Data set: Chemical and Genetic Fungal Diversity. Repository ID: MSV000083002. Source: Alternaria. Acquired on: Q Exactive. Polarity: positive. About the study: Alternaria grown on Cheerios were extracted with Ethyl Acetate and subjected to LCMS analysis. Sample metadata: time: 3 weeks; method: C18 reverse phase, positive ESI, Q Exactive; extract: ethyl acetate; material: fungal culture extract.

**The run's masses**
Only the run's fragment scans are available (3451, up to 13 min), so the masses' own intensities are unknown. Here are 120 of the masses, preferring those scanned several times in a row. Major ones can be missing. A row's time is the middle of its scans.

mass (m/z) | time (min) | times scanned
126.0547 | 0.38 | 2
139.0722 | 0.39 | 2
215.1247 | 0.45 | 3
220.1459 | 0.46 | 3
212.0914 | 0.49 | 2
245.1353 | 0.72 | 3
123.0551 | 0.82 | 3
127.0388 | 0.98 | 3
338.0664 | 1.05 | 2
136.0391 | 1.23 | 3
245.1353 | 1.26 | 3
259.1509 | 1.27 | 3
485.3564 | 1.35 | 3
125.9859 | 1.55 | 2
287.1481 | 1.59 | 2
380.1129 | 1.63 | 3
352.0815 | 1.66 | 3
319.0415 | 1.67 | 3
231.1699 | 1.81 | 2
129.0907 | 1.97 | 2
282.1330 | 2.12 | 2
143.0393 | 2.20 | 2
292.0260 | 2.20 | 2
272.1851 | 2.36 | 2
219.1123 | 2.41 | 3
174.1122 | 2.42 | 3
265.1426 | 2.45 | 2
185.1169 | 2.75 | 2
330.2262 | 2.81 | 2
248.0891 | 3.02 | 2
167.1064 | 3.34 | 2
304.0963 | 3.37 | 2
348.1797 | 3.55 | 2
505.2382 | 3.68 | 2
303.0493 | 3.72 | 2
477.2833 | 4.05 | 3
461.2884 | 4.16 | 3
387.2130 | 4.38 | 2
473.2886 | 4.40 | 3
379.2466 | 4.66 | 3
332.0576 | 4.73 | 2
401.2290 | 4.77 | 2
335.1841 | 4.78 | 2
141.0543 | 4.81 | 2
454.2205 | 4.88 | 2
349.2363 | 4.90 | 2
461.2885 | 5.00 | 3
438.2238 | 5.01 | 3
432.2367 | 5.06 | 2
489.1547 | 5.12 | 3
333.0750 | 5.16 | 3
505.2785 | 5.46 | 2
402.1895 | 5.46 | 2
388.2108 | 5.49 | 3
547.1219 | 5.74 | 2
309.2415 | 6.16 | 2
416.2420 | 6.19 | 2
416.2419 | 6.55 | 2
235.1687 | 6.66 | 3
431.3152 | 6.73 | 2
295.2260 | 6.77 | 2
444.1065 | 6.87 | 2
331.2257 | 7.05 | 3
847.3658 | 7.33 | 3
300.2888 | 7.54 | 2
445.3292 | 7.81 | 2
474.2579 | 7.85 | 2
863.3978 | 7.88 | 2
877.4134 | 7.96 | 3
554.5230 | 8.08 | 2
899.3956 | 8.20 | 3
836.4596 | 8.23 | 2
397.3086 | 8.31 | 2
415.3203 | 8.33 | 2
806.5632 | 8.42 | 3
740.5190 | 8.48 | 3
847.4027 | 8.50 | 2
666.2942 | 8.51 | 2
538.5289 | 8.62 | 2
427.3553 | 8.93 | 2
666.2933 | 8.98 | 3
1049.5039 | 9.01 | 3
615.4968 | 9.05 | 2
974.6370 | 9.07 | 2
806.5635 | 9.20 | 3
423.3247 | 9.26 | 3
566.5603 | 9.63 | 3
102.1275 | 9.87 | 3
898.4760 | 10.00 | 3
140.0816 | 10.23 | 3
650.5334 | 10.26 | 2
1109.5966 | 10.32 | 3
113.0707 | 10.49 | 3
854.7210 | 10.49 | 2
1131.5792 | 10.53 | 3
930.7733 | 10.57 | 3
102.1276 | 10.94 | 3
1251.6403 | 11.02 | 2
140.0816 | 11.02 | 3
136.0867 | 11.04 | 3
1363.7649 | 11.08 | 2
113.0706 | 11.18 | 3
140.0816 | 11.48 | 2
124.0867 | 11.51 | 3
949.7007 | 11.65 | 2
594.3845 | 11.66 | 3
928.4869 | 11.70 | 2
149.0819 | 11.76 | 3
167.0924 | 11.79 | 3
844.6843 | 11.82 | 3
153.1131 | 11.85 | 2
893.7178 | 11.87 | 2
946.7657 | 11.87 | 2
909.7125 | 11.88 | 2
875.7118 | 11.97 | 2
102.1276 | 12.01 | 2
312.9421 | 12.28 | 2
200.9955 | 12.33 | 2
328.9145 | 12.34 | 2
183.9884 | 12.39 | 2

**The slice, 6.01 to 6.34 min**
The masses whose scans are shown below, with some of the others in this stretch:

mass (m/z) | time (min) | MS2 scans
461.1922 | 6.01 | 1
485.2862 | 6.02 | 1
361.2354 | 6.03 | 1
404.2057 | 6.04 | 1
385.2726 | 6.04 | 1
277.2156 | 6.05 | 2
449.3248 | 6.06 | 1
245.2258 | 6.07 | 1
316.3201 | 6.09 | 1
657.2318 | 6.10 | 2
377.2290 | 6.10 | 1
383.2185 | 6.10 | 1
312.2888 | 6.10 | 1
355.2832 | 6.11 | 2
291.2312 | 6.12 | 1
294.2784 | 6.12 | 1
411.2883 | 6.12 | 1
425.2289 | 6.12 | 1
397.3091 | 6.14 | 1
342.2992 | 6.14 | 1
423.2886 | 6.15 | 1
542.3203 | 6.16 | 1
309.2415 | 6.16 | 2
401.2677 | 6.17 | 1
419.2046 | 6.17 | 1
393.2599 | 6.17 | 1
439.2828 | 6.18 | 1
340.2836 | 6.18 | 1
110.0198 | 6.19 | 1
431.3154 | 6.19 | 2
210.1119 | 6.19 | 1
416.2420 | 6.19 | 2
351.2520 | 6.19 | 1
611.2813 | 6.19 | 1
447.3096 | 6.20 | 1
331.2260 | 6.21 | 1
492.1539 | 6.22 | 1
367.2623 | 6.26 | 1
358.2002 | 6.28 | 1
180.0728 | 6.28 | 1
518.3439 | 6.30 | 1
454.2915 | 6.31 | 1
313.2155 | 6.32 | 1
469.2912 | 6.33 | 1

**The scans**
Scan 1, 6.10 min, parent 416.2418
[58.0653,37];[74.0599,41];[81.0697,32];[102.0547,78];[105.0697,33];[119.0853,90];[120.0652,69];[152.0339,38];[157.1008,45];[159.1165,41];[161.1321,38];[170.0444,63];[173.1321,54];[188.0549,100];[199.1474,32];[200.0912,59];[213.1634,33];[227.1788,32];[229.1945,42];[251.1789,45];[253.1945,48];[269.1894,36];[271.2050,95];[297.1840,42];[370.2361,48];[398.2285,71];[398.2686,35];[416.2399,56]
Composition C24H34NO5+; not identified further. (p = 0.99).
Peaks: 416.2399: precursor; 370.2361: C23H32NO3+; 297.1840: C20H25O2+; 271.2050: C19H27O+; 269.1894: C19H25O+; 253.1945: C19H25+; 251.1789: C19H23+; 229.1945: C17H25+; 227.1788: C17H23+; 213.1634: C16H21+; 200.0912: C9H14NO4+; 199.1474: C15H19+; 188.0549: C7H10NO5+; 173.1321: C13H17+; 170.0444: C7H8NO4+; 161.1321: C12H17+; 159.1165: C12H15+; 157.1008: C12H13+; 152.0339: C7H6NO3+; 120.0652: C4H10NO3+; 119.0853: C9H11+; 105.0697: C8H9+; 102.0547: C4H8NO2+; 81.0697: C6H9+; 74.0599: C3H8NO+; 58.0653: C3H8N+

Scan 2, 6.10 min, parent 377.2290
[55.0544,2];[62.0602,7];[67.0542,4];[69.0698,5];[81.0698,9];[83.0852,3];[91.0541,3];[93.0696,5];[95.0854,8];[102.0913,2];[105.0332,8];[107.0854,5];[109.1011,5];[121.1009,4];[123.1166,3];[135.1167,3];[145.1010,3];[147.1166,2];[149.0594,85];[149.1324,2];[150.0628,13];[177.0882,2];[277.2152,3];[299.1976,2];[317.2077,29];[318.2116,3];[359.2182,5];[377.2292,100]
Ion C20H34NaO5+, likely [M+Na]+ of C20H34O5; structure open. (p = 0.93).
Peaks: 377.2292: precursor; 359.2182: C20H32NaO4+; 317.2077: C18H30NaO3+; 149.0594: C9H9O2+; 109.1011: C8H13+; 107.0854: C8H11+; 105.0332: C7H5O+; 95.0854: C7H11+; 93.0696: C7H9+; 81.0698: C6H9+; 69.0698: C5H9+; 67.0542: C5H7+

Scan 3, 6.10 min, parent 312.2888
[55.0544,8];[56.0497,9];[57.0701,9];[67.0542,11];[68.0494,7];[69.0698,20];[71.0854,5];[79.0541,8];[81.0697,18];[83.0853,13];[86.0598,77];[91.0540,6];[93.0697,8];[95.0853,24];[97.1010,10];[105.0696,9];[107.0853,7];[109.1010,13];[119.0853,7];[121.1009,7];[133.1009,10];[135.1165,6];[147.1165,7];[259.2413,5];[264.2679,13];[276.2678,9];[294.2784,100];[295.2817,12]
A weak lead: SPB 19:2;O2, C19H37NO2, [M+H]+. (p = 0.88).
Peaks: 294.2784: C19H36NO+; 276.2678: C19H34N+; 264.2679: C18H34N+; 259.2413: C19H31+; 147.1165: C11H15+; 135.1165: C10H15+; 133.1009: C10H13+; 119.0853: C9H11+; 109.1010: C8H13+; 107.0853: C8H11+; 105.0696: C8H9+; 97.1010: C7H13+; 95.0853: C7H11+; 93.0697: C7H9+; 91.0540: C7H7+; 86.0598: C4H8NO+; 83.0853: C6H11+; 81.0697: C6H9+; 79.0541: C6H7+; 71.0854: C5H11+; 69.0698: C5H9+; 68.0494: C4H6N+; 67.0542: C5H7+; 57.0701: C4H9+; 56.0497: C3H6N+; 55.0544: C4H7+

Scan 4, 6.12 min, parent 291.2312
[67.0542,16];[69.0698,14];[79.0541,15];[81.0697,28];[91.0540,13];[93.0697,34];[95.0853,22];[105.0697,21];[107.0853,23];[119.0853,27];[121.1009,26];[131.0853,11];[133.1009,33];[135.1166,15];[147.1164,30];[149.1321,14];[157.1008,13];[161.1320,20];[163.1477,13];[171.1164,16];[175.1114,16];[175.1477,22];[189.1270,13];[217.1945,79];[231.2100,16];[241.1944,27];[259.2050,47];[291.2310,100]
Composition C19H31O2+; not identified further. (p = 1.00).
Peaks: 291.2310: precursor; 259.2050: C18H27O+; 241.1944: C18H25+; 231.2100: C17H27+; 217.1945: C16H25+; 189.1270: C13H17O+; 175.1477: C13H19+; 175.1114: C12H15O+; 163.1477: C12H19+; 161.1320: C12H17+; 157.1008: C12H13+; 149.1321: C11H17+; 147.1164: C11H15+; 135.1166: C10H15+; 133.1009: C10H13+; 131.0853: C10H11+; 119.0853: C9H11+; 107.0853: C8H11+; 105.0697: C8H9+; 95.0853: C7H11+; 93.0697: C7H9+; 91.0540: C7H7+; 81.0697: C6H9+; 79.0541: C6H7+; 69.0698: C5H9+; 67.0542: C5H7+

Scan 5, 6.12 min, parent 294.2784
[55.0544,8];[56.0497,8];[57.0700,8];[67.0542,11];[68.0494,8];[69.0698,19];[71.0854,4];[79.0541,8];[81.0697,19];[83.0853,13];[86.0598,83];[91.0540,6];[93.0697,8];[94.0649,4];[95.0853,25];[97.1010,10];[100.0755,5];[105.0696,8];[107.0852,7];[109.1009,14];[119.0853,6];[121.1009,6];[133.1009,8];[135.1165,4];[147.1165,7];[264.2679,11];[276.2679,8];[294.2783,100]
Elutes with scan 3, and the two masses fit one molecule, C19H37NO2, as [M+H]+ there and [M+H-H2O]+ here. That would make the ion C19H36NO+.
Peaks: 294.2783: precursor; 276.2679: C19H34N+; 264.2679: C18H34N+; 147.1165: C11H15+; 135.1165: C10H15+; 133.1009: C10H13+; 119.0853: C9H11+; 109.1009: C8H13+; 107.0852: C8H11+; 105.0696: C8H9+; 100.0755: C5H10NO+; 97.1010: C7H13+; 95.0853: C7H11+; 94.0649: C6H8N+; 93.0697: C7H9+; 91.0540: C7H7+; 86.0598: C4H8NO+; 83.0853: C6H11+; 81.0697: C6H9+; 79.0541: C6H7+; 71.0854: C5H11+; 69.0698: C5H9+; 68.0494: C4H6N+; 67.0542: C5H7+; 57.0700: C4H9+; 56.0497: C3H6N+; 55.0544: C4H7+

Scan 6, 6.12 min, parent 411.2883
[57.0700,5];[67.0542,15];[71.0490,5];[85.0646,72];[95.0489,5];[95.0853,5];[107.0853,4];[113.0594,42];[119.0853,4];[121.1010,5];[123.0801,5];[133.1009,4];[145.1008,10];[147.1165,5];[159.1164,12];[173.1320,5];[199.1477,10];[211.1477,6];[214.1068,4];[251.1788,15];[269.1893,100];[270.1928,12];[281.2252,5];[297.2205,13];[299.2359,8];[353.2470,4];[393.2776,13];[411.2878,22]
Composition C27H39O3+; not identified further. (p = 1.00). Class: Steroids and steroid derivatives.
Peaks: 411.2878: precursor; 393.2776: C27H37O2+; 353.2470: C24H33O2+; 299.2359: C21H31O+; 297.2205: C21H29O+; 281.2252: C21H29+; 269.1893: C19H25O+; 251.1788: C19H23+; 211.1477: C16H19+; 199.1477: C15H19+; 173.1320: C13H17+; 159.1164: C12H15+; 147.1165: C11H15+; 145.1008: C11H13+; 133.1009: C10H13+; 123.0801: C8H11O+; 119.0853: C9H11+; 113.0594: C6H9O2+; 107.0853: C8H11+; 95.0853: C7H11+; 95.0489: C6H7O+; 85.0646: C5H9O+; 71.0490: C4H7O+; 67.0542: C5H7+; 57.0700: C4H9+

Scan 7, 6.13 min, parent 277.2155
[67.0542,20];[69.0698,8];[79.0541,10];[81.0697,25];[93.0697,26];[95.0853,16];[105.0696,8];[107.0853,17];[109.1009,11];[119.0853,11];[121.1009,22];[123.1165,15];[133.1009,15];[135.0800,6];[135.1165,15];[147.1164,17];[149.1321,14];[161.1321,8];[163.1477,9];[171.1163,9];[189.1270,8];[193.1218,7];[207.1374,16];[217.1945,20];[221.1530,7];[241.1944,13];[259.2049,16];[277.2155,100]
Composition C18H29O2+; not identified further. (p = 1.00). Class: Fatty Acyls.
Peaks: 277.2155: precursor; 259.2049: C18H27O+; 241.1944: C18H25+; 221.1530: C14H21O2+; 217.1945: C16H25+; 207.1374: C13H19O2+; 193.1218: C12H17O2+; 189.1270: C13H17O+; 163.1477: C12H19+; 161.1321: C12H17+; 149.1321: C11H17+; 147.1164: C11H15+; 135.1165: C10H15+; 135.0800: C9H11O+; 133.1009: C10H13+; 123.1165: C9H15+; 119.0853: C9H11+; 109.1009: C8H13+; 107.0853: C8H11+; 105.0696: C8H9+; 95.0853: C7H11+; 93.0697: C7H9+; 81.0697: C6H9+; 79.0541: C6H7+; 69.0698: C5H9+; 67.0542: C5H7+

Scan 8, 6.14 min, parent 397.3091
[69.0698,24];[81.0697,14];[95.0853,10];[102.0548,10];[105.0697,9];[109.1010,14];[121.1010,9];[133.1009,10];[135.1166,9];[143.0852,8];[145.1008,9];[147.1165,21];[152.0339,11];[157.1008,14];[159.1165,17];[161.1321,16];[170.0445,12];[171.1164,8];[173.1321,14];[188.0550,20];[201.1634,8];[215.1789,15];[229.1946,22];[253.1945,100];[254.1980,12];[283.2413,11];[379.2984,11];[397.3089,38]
Composition C27H41O2+; not identified further. (p = 1.00).
Peaks: 397.3089: precursor; 379.2984: C27H39O+; 283.2413: C21H31+; 253.1945: C19H25+; 229.1946: C17H25+; 215.1789: C16H23+; 201.1634: C15H21+; 173.1321: C13H17+; 171.1164: C13H15+; 161.1321: C12H17+; 159.1165: C12H15+; 157.1008: C12H13+; 147.1165: C11H15+; 145.1008: C11H13+; 143.0852: C11H11+; 135.1166: C10H15+; 133.1009: C10H13+; 109.1010: C8H13+; 105.0697: C8H9+; 95.0853: C7H11+; 81.0697: C6H9+; 69.0698: C5H9+

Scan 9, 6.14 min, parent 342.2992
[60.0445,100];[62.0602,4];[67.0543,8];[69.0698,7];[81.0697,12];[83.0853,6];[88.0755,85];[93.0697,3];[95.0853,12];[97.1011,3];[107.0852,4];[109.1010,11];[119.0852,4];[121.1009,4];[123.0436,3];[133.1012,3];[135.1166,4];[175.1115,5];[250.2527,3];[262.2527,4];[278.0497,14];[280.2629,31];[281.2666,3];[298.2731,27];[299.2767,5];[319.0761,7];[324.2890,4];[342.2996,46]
Best ion formula, uncertain: C20H40NO3+. (p = 0.81).
Peaks: 342.2996: precursor; 298.2731: C18H36NO2+; 280.2629: C18H34NO+; 175.1115: C12H15O+; 109.1010: C8H13+; 95.0853: C7H11+; 88.0755: C4H10NO+; 83.0853: C6H11+; 81.0697: C6H9+; 69.0698: C5H9+; 67.0543: C5H7+; 62.0602: C2H8NO+; 60.0445: C2H6NO+

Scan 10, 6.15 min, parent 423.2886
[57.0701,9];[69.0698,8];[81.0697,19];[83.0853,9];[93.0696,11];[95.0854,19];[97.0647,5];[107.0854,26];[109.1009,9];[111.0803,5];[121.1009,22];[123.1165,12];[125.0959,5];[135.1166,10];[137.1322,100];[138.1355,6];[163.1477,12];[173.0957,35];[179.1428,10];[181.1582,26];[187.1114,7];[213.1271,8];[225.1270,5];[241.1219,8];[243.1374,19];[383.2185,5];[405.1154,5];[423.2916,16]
Best ion formula, uncertain: C28H39O3+. (p = 0.81).
Peaks: 423.2916: precursor; 243.1374: C16H19O2+; 241.1219: C16H17O2+; 225.1270: C16H17O+; 213.1271: C15H17O+; 187.1114: C13H15O+; 181.1582: C12H21O+; 179.1428: C12H19O+; 173.0957: C12H13O+; 163.1477: C12H19+; 137.1322: C10H17+; 135.1166: C10H15+; 125.0959: C8H13O+; 123.1165: C9H15+; 111.0803: C7H11O+; 109.1009: C8H13+; 107.0854: C8H11+; 97.0647: C6H9O+; 95.0854: C7H11+; 93.0696: C7H9+; 83.0853: C6H11+; 81.0697: C6H9+; 69.0698: C5H9+; 57.0701: C4H9+

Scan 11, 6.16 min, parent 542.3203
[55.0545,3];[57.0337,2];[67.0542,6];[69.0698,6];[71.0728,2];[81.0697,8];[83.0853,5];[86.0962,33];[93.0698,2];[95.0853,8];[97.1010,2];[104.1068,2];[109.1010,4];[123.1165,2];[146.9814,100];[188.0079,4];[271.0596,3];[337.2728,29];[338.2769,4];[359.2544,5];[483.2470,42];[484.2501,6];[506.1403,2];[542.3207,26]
Ion C26H50NNaO7P+, likely [M+Na]+ of C26H50NO7P; structure open. (p = 0.96). Class: Glycerophospholipids.
Peaks: 542.3207: precursor; 483.2470: C23H41NaO7P+; 359.2544: C21H36NaO3+; 337.2728: C21H37O3+; 146.9814: C2H5NaO4P+; 109.1010: C8H13+; 95.0853: C7H11+; 86.0962: C5H12N+; 83.0853: C6H11+; 81.0697: C6H9+; 69.0698: C5H9+; 67.0542: C5H7+

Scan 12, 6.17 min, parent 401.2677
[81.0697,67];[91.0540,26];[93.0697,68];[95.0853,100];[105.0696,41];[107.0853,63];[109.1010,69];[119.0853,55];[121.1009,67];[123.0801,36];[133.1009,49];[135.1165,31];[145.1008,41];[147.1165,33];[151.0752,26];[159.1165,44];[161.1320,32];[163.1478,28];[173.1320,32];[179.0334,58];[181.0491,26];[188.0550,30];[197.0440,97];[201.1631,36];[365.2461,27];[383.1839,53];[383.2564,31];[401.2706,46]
Composition C25H37O4+; not identified further. (p = 0.99).
Peaks: 401.2706: precursor; 383.2564: C25H35O3+; 365.2461: C25H33O2+; 201.1631: C15H21+; 181.0491: C9H9O4+; 179.0334: C9H7O4+; 173.1320: C13H17+; 163.1478: C12H19+; 161.1320: C12H17+; 159.1165: C12H15+; 151.0752: C9H11O2+; 147.1165: C11H15+; 145.1008: C11H13+; 135.1165: C10H15+; 133.1009: C10H13+; 123.0801: C8H11O+; 119.0853: C9H11+; 109.1010: C8H13+; 107.0853: C8H11+; 105.0696: C8H9+; 95.0853: C7H11+; 93.0697: C7H9+; 91.0540: C7H7+; 81.0697: C6H9+

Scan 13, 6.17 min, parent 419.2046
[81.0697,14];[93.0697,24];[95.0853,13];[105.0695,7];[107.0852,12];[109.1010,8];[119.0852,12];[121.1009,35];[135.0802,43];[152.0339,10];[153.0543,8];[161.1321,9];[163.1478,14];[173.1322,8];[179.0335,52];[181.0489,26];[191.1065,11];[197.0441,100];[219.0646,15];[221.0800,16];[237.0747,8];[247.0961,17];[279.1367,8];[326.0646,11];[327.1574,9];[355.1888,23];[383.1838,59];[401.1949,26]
Ion C23H31O7+, likely [M+H]+ of C23H30O7; structure open. (p = 0.80).
Peaks: 401.1949: C23H29O6+; 383.1838: C23H27O5+; 355.1888: C22H27O4+; 327.1574: C20H23O4+; 247.0961: C14H15O4+; 237.0747: C12H13O5+; 221.0800: C12H13O4+; 219.0646: C12H11O4+; 197.0441: C9H9O5+; 191.1065: C12H15O2+; 181.0489: C9H9O4+; 179.0335: C9H7O4+; 173.1322: C13H17+; 163.1478: C12H19+; 161.1321: C12H17+; 153.0543: C8H9O3+; 135.0802: C9H11O+; 119.0852: C9H11+; 109.1010: C8H13+; 107.0852: C8H11+; 105.0695: C8H9+; 95.0853: C7H11+; 93.0697: C7H9+; 81.0697: C6H9+

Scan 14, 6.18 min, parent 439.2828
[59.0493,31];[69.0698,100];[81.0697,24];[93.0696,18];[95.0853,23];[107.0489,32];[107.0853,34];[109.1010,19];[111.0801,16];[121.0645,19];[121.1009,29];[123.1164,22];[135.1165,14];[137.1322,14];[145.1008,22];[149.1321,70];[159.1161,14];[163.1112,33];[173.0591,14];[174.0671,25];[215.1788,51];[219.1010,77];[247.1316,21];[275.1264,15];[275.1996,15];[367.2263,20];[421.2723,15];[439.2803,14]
Composition C28H39O4+; not identified further. (p = 0.99).
Peaks: 439.2803: precursor; 421.2723: C28H37O3+; 367.2263: C24H31O3+; 275.1996: C18H27O2+; 275.1264: C16H19O4+; 247.1316: C15H19O3+; 219.1010: C13H15O3+; 215.1788: C16H23+; 174.0671: C11H10O2+•; 173.0591: C11H9O2+; 163.1112: C11H15O+; 159.1161: C12H15+; 149.1321: C11H17+; 145.1008: C11H13+; 137.1322: C10H17+; 135.1165: C10H15+; 123.1164: C9H15+; 121.0645: C8H9O+; 111.0801: C7H11O+; 109.1010: C8H13+; 107.0853: C8H11+; 107.0489: C7H7O+; 95.0853: C7H11+; 93.0696: C7H9+; 81.0697: C6H9+; 69.0698: C5H9+; 59.0493: C3H7O+

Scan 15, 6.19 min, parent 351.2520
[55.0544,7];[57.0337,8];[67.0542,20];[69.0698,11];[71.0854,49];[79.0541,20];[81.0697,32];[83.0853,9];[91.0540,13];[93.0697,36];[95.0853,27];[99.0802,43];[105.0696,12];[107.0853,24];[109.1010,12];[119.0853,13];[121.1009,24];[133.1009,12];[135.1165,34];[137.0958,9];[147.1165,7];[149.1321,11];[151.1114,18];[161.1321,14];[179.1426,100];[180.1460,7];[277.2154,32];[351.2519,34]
Composition C21H35O4+; not identified further. (p = 1.00).
Peaks: 351.2519: precursor; 277.2154: C18H29O2+; 179.1426: C12H19O+; 161.1321: C12H17+; 151.1114: C10H15O+; 149.1321: C11H17+; 147.1165: C11H15+; 137.0958: C9H13O+; 135.1165: C10H15+; 133.1009: C10H13+; 119.0853: C9H11+; 109.1010: C8H13+; 107.0853: C8H11+; 105.0696: C8H9+; 99.0802: C6H11O+; 95.0853: C7H11+; 93.0697: C7H9+; 91.0540: C7H7+; 83.0853: C6H11+; 81.0697: C6H9+; 79.0541: C6H7+; 71.0854: C5H11+; 69.0698: C5H9+; 67.0542: C5H7+; 57.0337: C3H5O+; 55.0544: C4H7+

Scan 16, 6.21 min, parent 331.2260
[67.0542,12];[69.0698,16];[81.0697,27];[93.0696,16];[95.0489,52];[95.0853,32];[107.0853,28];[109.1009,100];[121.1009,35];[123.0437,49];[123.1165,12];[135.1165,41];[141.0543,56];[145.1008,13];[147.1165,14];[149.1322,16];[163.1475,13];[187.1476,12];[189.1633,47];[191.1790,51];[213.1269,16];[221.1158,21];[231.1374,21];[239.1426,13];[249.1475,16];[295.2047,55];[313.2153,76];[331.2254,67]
Composition C21H31O3+; not identified further. (p = 1.00). Class: Prenol lipids.
Peaks: 331.2254: precursor; 313.2153: C21H29O2+; 295.2047: C21H27O+; 249.1475: C15H21O3+; 231.1374: C15H19O2+; 221.1158: C13H17O3+; 213.1269: C15H17O+; 191.1790: C14H23+; 189.1633: C14H21+; 187.1476: C14H19+; 163.1475: C12H19+; 149.1322: C11H17+; 147.1165: C11H15+; 145.1008: C11H13+; 141.0543: C7H9O3+; 135.1165: C10H15+; 123.1165: C9H15+; 123.0437: C7H7O2+; 109.1009: C8H13+; 107.0853: C8H11+; 95.0853: C7H11+; 95.0489: C6H7O+; 93.0696: C7H9+; 81.0697: C6H9+; 69.0698: C5H9+; 67.0542: C5H7+

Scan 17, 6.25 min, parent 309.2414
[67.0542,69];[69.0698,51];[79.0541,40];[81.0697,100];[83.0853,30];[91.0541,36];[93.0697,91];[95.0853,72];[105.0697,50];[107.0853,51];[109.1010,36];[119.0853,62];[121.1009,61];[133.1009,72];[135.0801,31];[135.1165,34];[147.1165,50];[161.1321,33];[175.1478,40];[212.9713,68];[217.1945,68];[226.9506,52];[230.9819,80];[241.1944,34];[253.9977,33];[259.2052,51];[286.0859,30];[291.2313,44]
Composition C19H33O3+; not identified further. (p = 0.99).
Peaks: 291.2313: C19H31O2+; 259.2052: C18H27O+; 241.1944: C18H25+; 217.1945: C16H25+; 175.1478: C13H19+; 161.1321: C12H17+; 147.1165: C11H15+; 135.1165: C10H15+; 135.0801: C9H11O+; 133.1009: C10H13+; 119.0853: C9H11+; 109.1010: C8H13+; 107.0853: C8H11+; 105.0697: C8H9+; 95.0853: C7H11+; 93.0697: C7H9+; 91.0541: C7H7+; 83.0853: C6H11+; 81.0697: C6H9+; 79.0541: C6H7+; 69.0698: C5H9+; 67.0542: C5H7+

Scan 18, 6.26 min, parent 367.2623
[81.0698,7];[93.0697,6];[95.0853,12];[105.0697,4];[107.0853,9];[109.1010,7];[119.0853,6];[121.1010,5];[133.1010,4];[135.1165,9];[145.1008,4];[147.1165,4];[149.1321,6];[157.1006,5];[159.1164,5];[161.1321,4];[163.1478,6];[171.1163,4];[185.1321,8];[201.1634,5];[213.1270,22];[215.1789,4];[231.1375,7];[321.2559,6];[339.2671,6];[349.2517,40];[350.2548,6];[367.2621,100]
Composition C25H35O2+; not identified further. (p = 1.00). Class: Prenol lipids.
Peaks: 367.2621: precursor; 349.2517: C25H33O+; 339.2671: C24H35O+; 321.2559: C24H33+; 231.1375: C15H19O2+; 215.1789: C16H23+; 213.1270: C15H17O+; 201.1634: C15H21+; 185.1321: C14H17+; 171.1163: C13H15+; 163.1478: C12H19+; 161.1321: C12H17+; 159.1164: C12H15+; 157.1006: C12H13+; 149.1321: C11H17+; 147.1165: C11H15+; 145.1008: C11H13+; 135.1165: C10H15+; 133.1010: C10H13+; 119.0853: C9H11+; 109.1010: C8H13+; 107.0853: C8H11+; 105.0697: C8H9+; 95.0853: C7H11+; 93.0697: C7H9+; 81.0698: C6H9+

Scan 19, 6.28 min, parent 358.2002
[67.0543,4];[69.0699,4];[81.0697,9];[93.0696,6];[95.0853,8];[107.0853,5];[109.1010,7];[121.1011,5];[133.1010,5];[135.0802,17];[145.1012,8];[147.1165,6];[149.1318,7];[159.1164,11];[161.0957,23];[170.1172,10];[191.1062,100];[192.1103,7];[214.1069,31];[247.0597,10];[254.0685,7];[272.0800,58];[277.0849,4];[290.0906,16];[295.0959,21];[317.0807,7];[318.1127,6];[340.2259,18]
Composition C21H28NO4+; not identified further. (p = 1.00). Class: Benzene and substituted derivatives.
Peaks: 214.1069: C10H16NO4+; 191.1062: C12H15O2+; 170.1172: C9H16NO2+; 161.0957: C11H13O+; 159.1164: C12H15+; 149.1318: C11H17+; 147.1165: C11H15+; 145.1012: C11H13+; 135.0802: C9H11O+; 133.1010: C10H13+; 109.1010: C8H13+; 107.0853: C8H11+; 95.0853: C7H11+; 93.0696: C7H9+; 81.0697: C6H9+; 69.0699: C5H9+; 67.0543: C5H7+

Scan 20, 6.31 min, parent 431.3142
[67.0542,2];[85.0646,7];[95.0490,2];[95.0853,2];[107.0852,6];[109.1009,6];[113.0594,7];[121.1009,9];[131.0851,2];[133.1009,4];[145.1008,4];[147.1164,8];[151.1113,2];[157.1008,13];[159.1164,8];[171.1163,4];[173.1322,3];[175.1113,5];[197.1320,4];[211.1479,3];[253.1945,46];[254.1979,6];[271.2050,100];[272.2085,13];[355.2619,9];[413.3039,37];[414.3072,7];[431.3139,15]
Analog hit: diosgenin | CC1CCC2(OC1)OC1CC3C4CC=C5CC(O)CCC5(C)C4CCC3(C)C1C2C | [M+H]+ | delta +15.9949 | +O. That gives C27H42O4 ([M+H]+). The formula is firmer than the structure.
Peaks: 431.3139: precursor; 271.2050: C19H27O+; 253.1945: C19H25+; 211.1479: C16H19+; 197.1320: C15H17+; 175.1113: C12H15O+; 173.1322: C13H17+; 171.1163: C13H15+; 159.1164: C12H15+; 157.1008: C12H13+; 151.1113: C10H15O+; 147.1164: C11H15+; 145.1008: C11H13+; 133.1009: C10H13+; 131.0851: C10H11+; 109.1009: C8H13+; 107.0852: C8H11+; 95.0853: C7H11+; 95.0490: C6H7O+

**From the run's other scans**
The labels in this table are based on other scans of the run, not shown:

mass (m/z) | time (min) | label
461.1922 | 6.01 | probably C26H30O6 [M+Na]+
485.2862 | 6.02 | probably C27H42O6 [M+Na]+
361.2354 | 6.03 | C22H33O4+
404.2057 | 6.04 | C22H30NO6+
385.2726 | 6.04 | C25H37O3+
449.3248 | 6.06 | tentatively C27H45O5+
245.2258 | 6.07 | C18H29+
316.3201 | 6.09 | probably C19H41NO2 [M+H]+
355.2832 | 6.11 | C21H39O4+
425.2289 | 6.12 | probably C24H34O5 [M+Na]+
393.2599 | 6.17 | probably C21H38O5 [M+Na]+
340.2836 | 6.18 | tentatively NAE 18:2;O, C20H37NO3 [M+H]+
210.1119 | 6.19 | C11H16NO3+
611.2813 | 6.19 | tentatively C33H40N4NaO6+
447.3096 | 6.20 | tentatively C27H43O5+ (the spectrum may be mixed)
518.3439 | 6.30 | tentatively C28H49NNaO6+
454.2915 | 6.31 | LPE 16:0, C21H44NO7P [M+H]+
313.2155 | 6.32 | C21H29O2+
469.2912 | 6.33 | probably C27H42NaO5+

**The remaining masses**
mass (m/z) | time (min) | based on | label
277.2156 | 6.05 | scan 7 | C18H29O2+
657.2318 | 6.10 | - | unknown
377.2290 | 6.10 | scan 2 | probably C20H34O5 [M+Na]+
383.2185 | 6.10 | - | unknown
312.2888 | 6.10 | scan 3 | tentatively SPB 19:2;O2, C19H37NO2 [M+H]+
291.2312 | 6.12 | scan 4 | C19H31O2+
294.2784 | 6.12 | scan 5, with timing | probably [M+H-H2O]+ of the molecule that gives 312.2888 (tentatively SPB 19:2;O2)
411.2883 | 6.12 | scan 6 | C27H39O3+
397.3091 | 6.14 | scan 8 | C27H41O2+
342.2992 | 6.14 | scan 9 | tentatively C20H40NO3+
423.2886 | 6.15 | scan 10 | tentatively C28H39O3+
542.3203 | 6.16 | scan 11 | probably C26H50NO7P [M+Na]+
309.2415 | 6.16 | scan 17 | C19H33O3+
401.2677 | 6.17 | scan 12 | C25H37O4+
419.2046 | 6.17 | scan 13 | probably C23H30O7 [M+H]+
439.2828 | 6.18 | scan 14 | C28H39O4+
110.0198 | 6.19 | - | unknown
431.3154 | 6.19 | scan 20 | probably C27H42O4 [M+H]+
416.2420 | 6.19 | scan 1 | C24H34NO5+
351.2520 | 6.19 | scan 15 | C21H35O4+
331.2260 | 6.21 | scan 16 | C21H31O3+
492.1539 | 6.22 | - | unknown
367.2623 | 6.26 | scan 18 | C25H35O2+
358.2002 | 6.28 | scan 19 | C21H28NO4+
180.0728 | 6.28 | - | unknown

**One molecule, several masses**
- At 6.10 min, 2 masses probably come from one molecule, tentatively SPB 19:2;O2 (C19H37NO2): 312.2888 [M+H]+ and 294.2784 [M+H-H2O]+.